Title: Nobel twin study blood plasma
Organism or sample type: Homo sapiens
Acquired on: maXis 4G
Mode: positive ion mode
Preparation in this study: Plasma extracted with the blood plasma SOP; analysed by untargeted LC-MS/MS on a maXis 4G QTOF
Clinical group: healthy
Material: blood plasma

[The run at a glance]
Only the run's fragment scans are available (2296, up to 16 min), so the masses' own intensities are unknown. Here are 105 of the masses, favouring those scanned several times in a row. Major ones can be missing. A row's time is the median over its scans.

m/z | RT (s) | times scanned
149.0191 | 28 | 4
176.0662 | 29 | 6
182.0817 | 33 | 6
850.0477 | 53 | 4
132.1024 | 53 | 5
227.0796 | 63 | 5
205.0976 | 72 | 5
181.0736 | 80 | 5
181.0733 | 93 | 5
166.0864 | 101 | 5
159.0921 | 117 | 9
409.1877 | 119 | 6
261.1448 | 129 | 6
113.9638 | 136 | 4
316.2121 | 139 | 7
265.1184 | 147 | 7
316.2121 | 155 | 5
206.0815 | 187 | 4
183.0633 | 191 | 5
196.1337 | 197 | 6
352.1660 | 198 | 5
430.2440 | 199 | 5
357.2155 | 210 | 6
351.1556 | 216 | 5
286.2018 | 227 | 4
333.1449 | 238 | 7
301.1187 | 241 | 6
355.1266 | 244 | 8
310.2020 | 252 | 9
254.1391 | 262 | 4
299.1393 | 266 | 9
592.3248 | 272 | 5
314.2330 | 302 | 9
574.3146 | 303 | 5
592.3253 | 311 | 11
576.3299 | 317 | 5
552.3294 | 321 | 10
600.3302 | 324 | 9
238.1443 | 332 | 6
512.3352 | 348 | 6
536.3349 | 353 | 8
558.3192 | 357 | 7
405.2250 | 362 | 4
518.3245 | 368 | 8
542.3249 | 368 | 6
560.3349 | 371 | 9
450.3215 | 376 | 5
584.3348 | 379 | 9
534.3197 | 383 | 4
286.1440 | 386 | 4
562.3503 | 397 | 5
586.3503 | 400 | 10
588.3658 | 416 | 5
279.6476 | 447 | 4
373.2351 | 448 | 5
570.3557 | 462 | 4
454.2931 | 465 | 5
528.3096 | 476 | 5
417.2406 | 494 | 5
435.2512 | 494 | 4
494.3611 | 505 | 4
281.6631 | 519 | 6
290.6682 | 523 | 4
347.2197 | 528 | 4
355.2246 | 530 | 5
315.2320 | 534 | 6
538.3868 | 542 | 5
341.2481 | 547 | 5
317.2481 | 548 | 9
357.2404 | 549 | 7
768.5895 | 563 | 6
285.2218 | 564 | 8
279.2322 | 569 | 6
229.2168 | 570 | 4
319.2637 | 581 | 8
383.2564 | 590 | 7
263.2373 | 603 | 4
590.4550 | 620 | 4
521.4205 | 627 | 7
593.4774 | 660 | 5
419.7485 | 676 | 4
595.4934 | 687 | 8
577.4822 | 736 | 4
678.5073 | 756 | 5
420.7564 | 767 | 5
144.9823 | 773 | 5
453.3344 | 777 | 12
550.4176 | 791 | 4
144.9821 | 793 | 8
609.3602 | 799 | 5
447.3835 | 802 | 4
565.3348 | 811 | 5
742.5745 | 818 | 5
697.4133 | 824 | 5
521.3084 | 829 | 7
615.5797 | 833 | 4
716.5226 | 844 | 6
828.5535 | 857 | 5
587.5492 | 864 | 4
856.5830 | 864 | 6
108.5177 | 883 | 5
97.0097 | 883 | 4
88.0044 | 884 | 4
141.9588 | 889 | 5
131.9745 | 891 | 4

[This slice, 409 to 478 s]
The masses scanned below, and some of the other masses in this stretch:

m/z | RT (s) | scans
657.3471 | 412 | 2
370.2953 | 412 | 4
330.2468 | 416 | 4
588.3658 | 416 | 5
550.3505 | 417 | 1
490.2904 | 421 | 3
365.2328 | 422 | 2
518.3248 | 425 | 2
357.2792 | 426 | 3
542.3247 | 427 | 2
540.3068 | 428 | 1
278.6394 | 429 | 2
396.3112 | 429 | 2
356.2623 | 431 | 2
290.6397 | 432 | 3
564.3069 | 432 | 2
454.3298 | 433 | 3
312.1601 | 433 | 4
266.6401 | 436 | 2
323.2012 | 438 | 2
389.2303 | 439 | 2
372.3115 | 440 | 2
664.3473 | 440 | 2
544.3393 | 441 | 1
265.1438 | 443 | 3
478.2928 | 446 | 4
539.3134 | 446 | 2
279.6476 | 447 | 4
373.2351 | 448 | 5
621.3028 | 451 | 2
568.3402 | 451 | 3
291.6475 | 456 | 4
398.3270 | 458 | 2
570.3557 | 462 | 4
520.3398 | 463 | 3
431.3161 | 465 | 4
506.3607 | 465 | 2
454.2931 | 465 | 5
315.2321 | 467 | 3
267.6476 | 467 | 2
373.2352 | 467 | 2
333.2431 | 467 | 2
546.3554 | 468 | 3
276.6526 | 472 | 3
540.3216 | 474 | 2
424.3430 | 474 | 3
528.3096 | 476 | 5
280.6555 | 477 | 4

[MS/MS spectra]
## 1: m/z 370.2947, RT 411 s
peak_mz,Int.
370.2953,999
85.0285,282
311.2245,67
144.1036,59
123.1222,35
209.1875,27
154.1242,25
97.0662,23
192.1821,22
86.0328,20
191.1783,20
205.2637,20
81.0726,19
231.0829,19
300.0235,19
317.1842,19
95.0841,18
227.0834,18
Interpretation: Ion formula C21H40NO4+; adduct and structure open.
Annotated peaks:
- 85.0285: C4H5O2+
- 370.2953: C21H40NO4+ (precursor)

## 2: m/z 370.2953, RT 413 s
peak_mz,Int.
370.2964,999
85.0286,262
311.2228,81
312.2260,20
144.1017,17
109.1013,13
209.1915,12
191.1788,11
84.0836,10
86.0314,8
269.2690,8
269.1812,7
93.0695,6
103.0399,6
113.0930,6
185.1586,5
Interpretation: Level 3: CAR 14:1 | C21H39NO4 | [M+H]+.
Annotated peaks:
- 85.0286: C4H5O2+
- 109.1013: C8H13+
- 144.1017: C7H14NO2+
- 191.1788: C14H23+
- 311.2228: C18H31O4+ (loss of C3H9N)
- 370.2964: C21H40NO4+ (precursor)

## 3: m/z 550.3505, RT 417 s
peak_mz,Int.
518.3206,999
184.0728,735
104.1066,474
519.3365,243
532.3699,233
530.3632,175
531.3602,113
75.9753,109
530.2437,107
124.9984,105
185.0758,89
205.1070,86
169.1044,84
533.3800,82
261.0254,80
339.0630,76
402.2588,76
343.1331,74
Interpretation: Best ion formula, uncertain: C27H53NO8P+.

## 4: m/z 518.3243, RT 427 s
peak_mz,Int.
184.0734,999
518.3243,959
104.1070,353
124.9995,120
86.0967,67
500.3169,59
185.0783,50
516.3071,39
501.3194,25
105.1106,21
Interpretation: Lipid: LPC 18:3 (C26H48NO7P, [M+H]+).
Annotated peaks:
- 86.0967: C5H12N+
- 104.1070: C5H14NO+
- 124.9995: C2H6O4P+
- 184.0734: C5H15NO4P+
- 518.3243: C26H49NO7P+ (precursor)

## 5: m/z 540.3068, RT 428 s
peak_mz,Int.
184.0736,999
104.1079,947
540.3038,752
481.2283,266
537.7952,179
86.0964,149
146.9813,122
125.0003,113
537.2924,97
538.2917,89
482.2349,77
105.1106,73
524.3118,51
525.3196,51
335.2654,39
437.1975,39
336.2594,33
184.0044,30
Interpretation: Elutes with scan 4, and together they fit one molecule, C26H48NO7P, as [M+H]+ there and [M+Na]+ here. The ion is then C26H48NNaO7P+.
Annotated peaks:
- 86.0964: C5H12N+
- 104.1079: C5H14NO+
- 146.9813: C2H5NaO4P+
- 540.3038: C26H48NNaO7P+ (precursor)

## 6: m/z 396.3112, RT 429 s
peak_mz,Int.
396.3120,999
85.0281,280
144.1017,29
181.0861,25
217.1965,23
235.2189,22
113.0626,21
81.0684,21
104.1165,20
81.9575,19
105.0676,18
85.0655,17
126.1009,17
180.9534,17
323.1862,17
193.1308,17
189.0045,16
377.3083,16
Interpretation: Lipid: CAR 16:2 (C23H41NO4, [M+H]+).
Annotated peaks:
- 85.0281: C4H5O2+
- 85.0655: C5H9O+
- 144.1017: C7H14NO2+
- 181.0861: C10H13O3+
- 396.3120: C23H42NO4+ (precursor)

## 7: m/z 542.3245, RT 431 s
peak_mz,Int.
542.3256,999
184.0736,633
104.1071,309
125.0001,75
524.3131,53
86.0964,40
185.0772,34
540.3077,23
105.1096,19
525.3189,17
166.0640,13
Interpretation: Lipid: LPC 20:5 (C28H48NO7P, [M+H]+).
Annotated peaks:
- 86.0964: C5H12N+
- 104.1071: C5H14NO+
- 125.0001: C2H6O4P+
- 184.0736: C5H15NO4P+
- 524.3131: C28H47NO6P+ (loss of H2O)
- 542.3256: C28H49NO7P+ (precursor)

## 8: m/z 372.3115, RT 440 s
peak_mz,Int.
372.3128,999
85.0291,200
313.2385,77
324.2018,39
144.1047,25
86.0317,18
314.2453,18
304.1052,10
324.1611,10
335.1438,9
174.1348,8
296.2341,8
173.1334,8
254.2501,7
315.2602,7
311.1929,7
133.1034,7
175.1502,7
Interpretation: Ion formula C21H42NO4+; adduct and structure open. Class: Fatty Acyls.
Annotated peaks:
- 85.0291: C4H5O2+
- 313.2385: C18H33O4+ (loss of C3H9N)
- 372.3128: C21H42NO4+ (precursor)

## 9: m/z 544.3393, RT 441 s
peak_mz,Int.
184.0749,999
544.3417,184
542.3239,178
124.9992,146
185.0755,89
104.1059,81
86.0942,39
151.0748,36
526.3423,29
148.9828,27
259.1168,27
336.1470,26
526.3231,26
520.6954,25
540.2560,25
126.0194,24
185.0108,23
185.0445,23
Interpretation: LPC 20:4, C28H50NO7P, [M+H]+; lysophosphatidylcholine by its class-specific fragments.
Annotated peaks:
- 124.9992: C2H6O4P+
- 544.3417: C28H51NO7P+ (precursor)

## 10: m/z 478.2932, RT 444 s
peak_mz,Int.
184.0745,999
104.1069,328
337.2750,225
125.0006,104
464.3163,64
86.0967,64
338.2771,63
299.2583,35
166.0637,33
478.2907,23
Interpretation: Ion formula C23H45NO7P+; adduct and structure open. Class: Glycerophospholipids.
Annotated peaks:
- 86.0967: C5H12N+
- 104.1069: C5H14NO+
- 125.0006: C2H6O4P+
- 184.0745: C5H15NO4P+
- 337.2750: C21H37O3+
- 478.2907: C23H45NO7P+ (precursor)

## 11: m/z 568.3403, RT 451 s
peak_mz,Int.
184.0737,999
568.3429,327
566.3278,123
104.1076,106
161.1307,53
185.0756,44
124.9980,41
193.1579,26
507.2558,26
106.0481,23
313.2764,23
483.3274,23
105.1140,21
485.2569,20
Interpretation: LPC 22:6, C30H50NO7P, [M+H]+; lysophosphatidylcholine by its class-specific fragments.
Annotated peaks:
- 104.1076: C5H14NO+
- 184.0737: C5H15NO4P+
- 568.3429: C30H51NO7P+ (precursor)

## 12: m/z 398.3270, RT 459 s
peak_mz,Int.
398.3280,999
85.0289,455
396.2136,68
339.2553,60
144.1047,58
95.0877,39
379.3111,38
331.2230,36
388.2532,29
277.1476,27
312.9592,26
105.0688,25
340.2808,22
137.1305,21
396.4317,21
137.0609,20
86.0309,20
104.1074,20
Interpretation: Ion formula C23H44NO4+; adduct and structure open. Class: Fatty Acyls.
Annotated peaks:
- 85.0289: C4H5O2+
- 104.1074: C5H14NO+
- 137.0609: C8H9O2+
- 398.3280: C23H44NO4+ (precursor)

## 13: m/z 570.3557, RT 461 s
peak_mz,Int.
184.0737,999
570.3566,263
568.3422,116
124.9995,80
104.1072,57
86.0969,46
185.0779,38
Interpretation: Lipid: LPC 22:5 (C30H52NO7P, [M+H]+).
Annotated peaks:
- 86.0969: C5H12N+
- 104.1072: C5H14NO+
- 124.9995: C2H6O4P+
- 184.0737: C5H15NO4P+
- 570.3566: C30H53NO7P+ (precursor)

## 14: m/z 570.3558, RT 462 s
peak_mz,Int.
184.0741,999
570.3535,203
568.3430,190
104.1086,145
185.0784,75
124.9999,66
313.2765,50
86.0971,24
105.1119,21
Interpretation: Lipid: LPC 22:5 (C30H52NO7P, [M+H]+).
Annotated peaks:
- 124.9999: C2H6O4P+
- 184.0741: C5H15NO4P+
- 570.3535: C30H53NO7P+ (precursor)

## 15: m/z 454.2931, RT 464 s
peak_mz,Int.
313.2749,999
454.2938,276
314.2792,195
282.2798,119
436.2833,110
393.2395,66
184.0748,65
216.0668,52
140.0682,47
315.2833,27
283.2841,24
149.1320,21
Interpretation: Ion formula C21H45NO7P+; adduct and structure open. Class: Glycerophospholipids.
Annotated peaks:
- 282.2798: C18H36NO+
- 313.2749: C19H37O3+
- 393.2395: C19H38O6P+ (loss of C2H7NO)
- 436.2833: C21H43NO6P+ (loss of H2O)
- 454.2938: C21H45NO7P+ (precursor)

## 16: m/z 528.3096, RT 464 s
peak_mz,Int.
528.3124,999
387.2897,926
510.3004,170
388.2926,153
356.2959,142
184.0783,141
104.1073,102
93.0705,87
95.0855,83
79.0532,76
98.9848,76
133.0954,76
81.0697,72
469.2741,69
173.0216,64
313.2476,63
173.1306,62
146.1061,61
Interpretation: The ion is best explained as C27H47NO7P+.
Annotated peaks:
- 81.0697: C6H9+
- 93.0705: C7H9+
- 95.0855: C7H11+
- 98.9848: H4O4P+
- 104.1073: C5H14NO+
- 173.0216: C3H10O6P+
- 356.2959: C24H38NO+
- 387.2897: C25H39O3+
- 469.2741: C25H42O6P+ (loss of C2H5NO)
- 510.3004: C27H45NO6P+ (loss of H2O)
- 528.3124: C27H47NO7P+ (precursor)

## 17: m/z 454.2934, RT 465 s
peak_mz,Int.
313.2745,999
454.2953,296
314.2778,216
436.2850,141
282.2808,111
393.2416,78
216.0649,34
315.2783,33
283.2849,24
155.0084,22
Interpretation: LPE 16:0, C21H44NO7P, [M+H]+; lysophosphatidylethanolamine by its class-specific fragments.
Annotated peaks:
- 282.2808: C18H36NO+
- 313.2745: C19H37O3+
- 393.2416: C19H38O6P+ (loss of C2H7NO)
- 454.2953: C21H45NO7P+ (precursor)

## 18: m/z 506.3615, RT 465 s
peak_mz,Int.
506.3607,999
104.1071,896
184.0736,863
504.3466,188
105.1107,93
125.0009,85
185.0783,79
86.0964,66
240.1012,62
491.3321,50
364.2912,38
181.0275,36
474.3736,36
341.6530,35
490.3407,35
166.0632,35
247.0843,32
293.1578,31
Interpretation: [M+H]+ of LPC O-18:2, C26H52NO6P.
Annotated peaks:
- 86.0964: C5H12N+
- 104.1071: C5H14NO+
- 125.0009: C2H6O4P+
- 184.0736: C5H15NO4P+
- 506.3607: C26H53NO6P+ (precursor)

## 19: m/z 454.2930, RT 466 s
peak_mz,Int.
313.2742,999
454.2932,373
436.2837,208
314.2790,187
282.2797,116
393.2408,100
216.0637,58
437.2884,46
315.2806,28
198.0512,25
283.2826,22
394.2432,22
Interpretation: LPE 16:0, C21H44NO7P, [M+H]+; lysophosphatidylethanolamine by its class-specific fragments. The spectrum gives chain length, not branching or attachment site.
Annotated peaks:
- 216.0637: C5H15NO6P+
- 282.2797: C18H36NO+
- 313.2742: C19H37O3+
- 393.2408: C19H38O6P+ (loss of C2H7NO)
- 436.2837: C21H43NO6P+ (loss of H2O)
- 454.2932: C21H45NO7P+ (precursor)

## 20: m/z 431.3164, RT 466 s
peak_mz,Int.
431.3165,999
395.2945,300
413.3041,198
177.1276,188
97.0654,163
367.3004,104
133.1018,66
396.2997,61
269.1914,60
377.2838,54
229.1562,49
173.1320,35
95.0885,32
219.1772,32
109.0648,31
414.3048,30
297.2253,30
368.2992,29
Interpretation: [M+H]+ of C27H42O4; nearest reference CC(CCCC(C)C1CCC2C3C(O)CC4=CC(=O)CCC4(C)C3CCC12C)C(=O)O, or a close isomer. Compound class: Steroids and steroid derivatives.
Annotated peaks:
- 97.0654: C6H9O+
- 133.1018: C10H13+
- 173.1320: C13H17+
- 177.1276: C12H17O+
- 269.1914: C19H25O+
- 367.3004: C26H39O+ (loss of CH2O2 + H2O)
- 377.2838: C27H37O+ (loss of 3 H2O)
- 395.2945: C27H39O2+ (loss of 2 H2O)
- 413.3041: C27H41O3+ (loss of H2O)
- 431.3165: C27H43O4+ (precursor)

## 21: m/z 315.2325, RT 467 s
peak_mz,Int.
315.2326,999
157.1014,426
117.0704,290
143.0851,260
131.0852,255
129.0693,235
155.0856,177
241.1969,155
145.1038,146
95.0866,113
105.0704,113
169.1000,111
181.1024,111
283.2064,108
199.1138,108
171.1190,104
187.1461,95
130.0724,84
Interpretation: Ion formula C21H31O2+; adduct and structure open.
Annotated peaks:
- 95.0866: C7H11+
- 105.0704: C8H9+
- 117.0704: C9H9+
- 129.0693: C10H9+
- 131.0852: C10H11+
- 143.0851: C11H11+
- 155.0856: C12H11+
- 157.1014: C12H13+
- 283.2064: C20H27O+ (loss of CH4O)
- 315.2326: C21H31O2+ (precursor)

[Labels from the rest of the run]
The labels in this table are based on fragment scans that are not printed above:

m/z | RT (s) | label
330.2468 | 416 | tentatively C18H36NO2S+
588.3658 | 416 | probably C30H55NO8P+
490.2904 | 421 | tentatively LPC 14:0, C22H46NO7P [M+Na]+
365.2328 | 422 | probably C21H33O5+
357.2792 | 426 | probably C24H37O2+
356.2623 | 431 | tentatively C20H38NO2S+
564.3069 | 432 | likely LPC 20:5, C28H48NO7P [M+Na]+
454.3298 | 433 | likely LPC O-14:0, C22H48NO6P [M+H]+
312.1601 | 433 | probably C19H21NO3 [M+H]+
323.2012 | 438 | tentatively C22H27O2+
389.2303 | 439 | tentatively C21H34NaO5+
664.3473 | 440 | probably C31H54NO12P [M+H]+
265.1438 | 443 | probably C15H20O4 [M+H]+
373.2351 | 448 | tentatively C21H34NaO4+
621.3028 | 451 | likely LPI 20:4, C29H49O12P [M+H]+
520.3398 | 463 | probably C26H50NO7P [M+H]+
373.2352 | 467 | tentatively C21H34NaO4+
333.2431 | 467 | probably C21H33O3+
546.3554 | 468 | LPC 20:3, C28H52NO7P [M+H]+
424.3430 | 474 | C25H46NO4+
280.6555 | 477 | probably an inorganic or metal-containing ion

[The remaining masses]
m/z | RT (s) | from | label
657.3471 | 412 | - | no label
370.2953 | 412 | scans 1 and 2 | CAR 14:1, C21H39NO4 [M+H]+
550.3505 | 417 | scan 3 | tentatively C27H53NO8P+
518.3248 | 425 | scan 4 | LPC 18:3, C26H48NO7P [M+H]+
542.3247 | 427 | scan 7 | LPC 20:5, C28H48NO7P [M+H]+
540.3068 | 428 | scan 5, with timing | probably [M+Na]+ of the molecule that gives 518.3248 (LPC 18:3)
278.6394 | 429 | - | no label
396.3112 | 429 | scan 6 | CAR 16:2, C23H41NO4 [M+H]+
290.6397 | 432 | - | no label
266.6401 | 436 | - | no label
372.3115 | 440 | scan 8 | C21H42NO4+
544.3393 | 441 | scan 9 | LPC 20:4, C28H50NO7P [M+H]+
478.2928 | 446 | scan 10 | C23H45NO7P+
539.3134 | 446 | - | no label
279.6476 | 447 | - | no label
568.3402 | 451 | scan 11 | LPC 22:6, C30H50NO7P [M+H]+
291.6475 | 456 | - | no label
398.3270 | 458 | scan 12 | C23H44NO4+
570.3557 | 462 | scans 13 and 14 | LPC 22:5, C30H52NO7P [M+H]+
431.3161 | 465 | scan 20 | tentatively CC(CCCC(C)C1CCC2C3C(O)CC4=CC(=O)CCC4(C)C3CCC12C)C(=O)O or an isomer, C27H42O4 [M+H]+
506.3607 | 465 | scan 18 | LPC O-18:2, C26H52NO6P [M+H]+
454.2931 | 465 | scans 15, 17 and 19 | LPE 16:0, C21H44NO7P [M+H]+
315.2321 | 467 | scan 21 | C21H31O2+
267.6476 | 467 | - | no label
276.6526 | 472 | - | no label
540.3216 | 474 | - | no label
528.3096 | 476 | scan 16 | C27H47NO7P+

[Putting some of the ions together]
- At 425 s, 2 masses probably come from one molecule, LPC 18:3 (C26H48NO7P): 518.3248 [M+H]+ and 540.3068 [M+Na]+.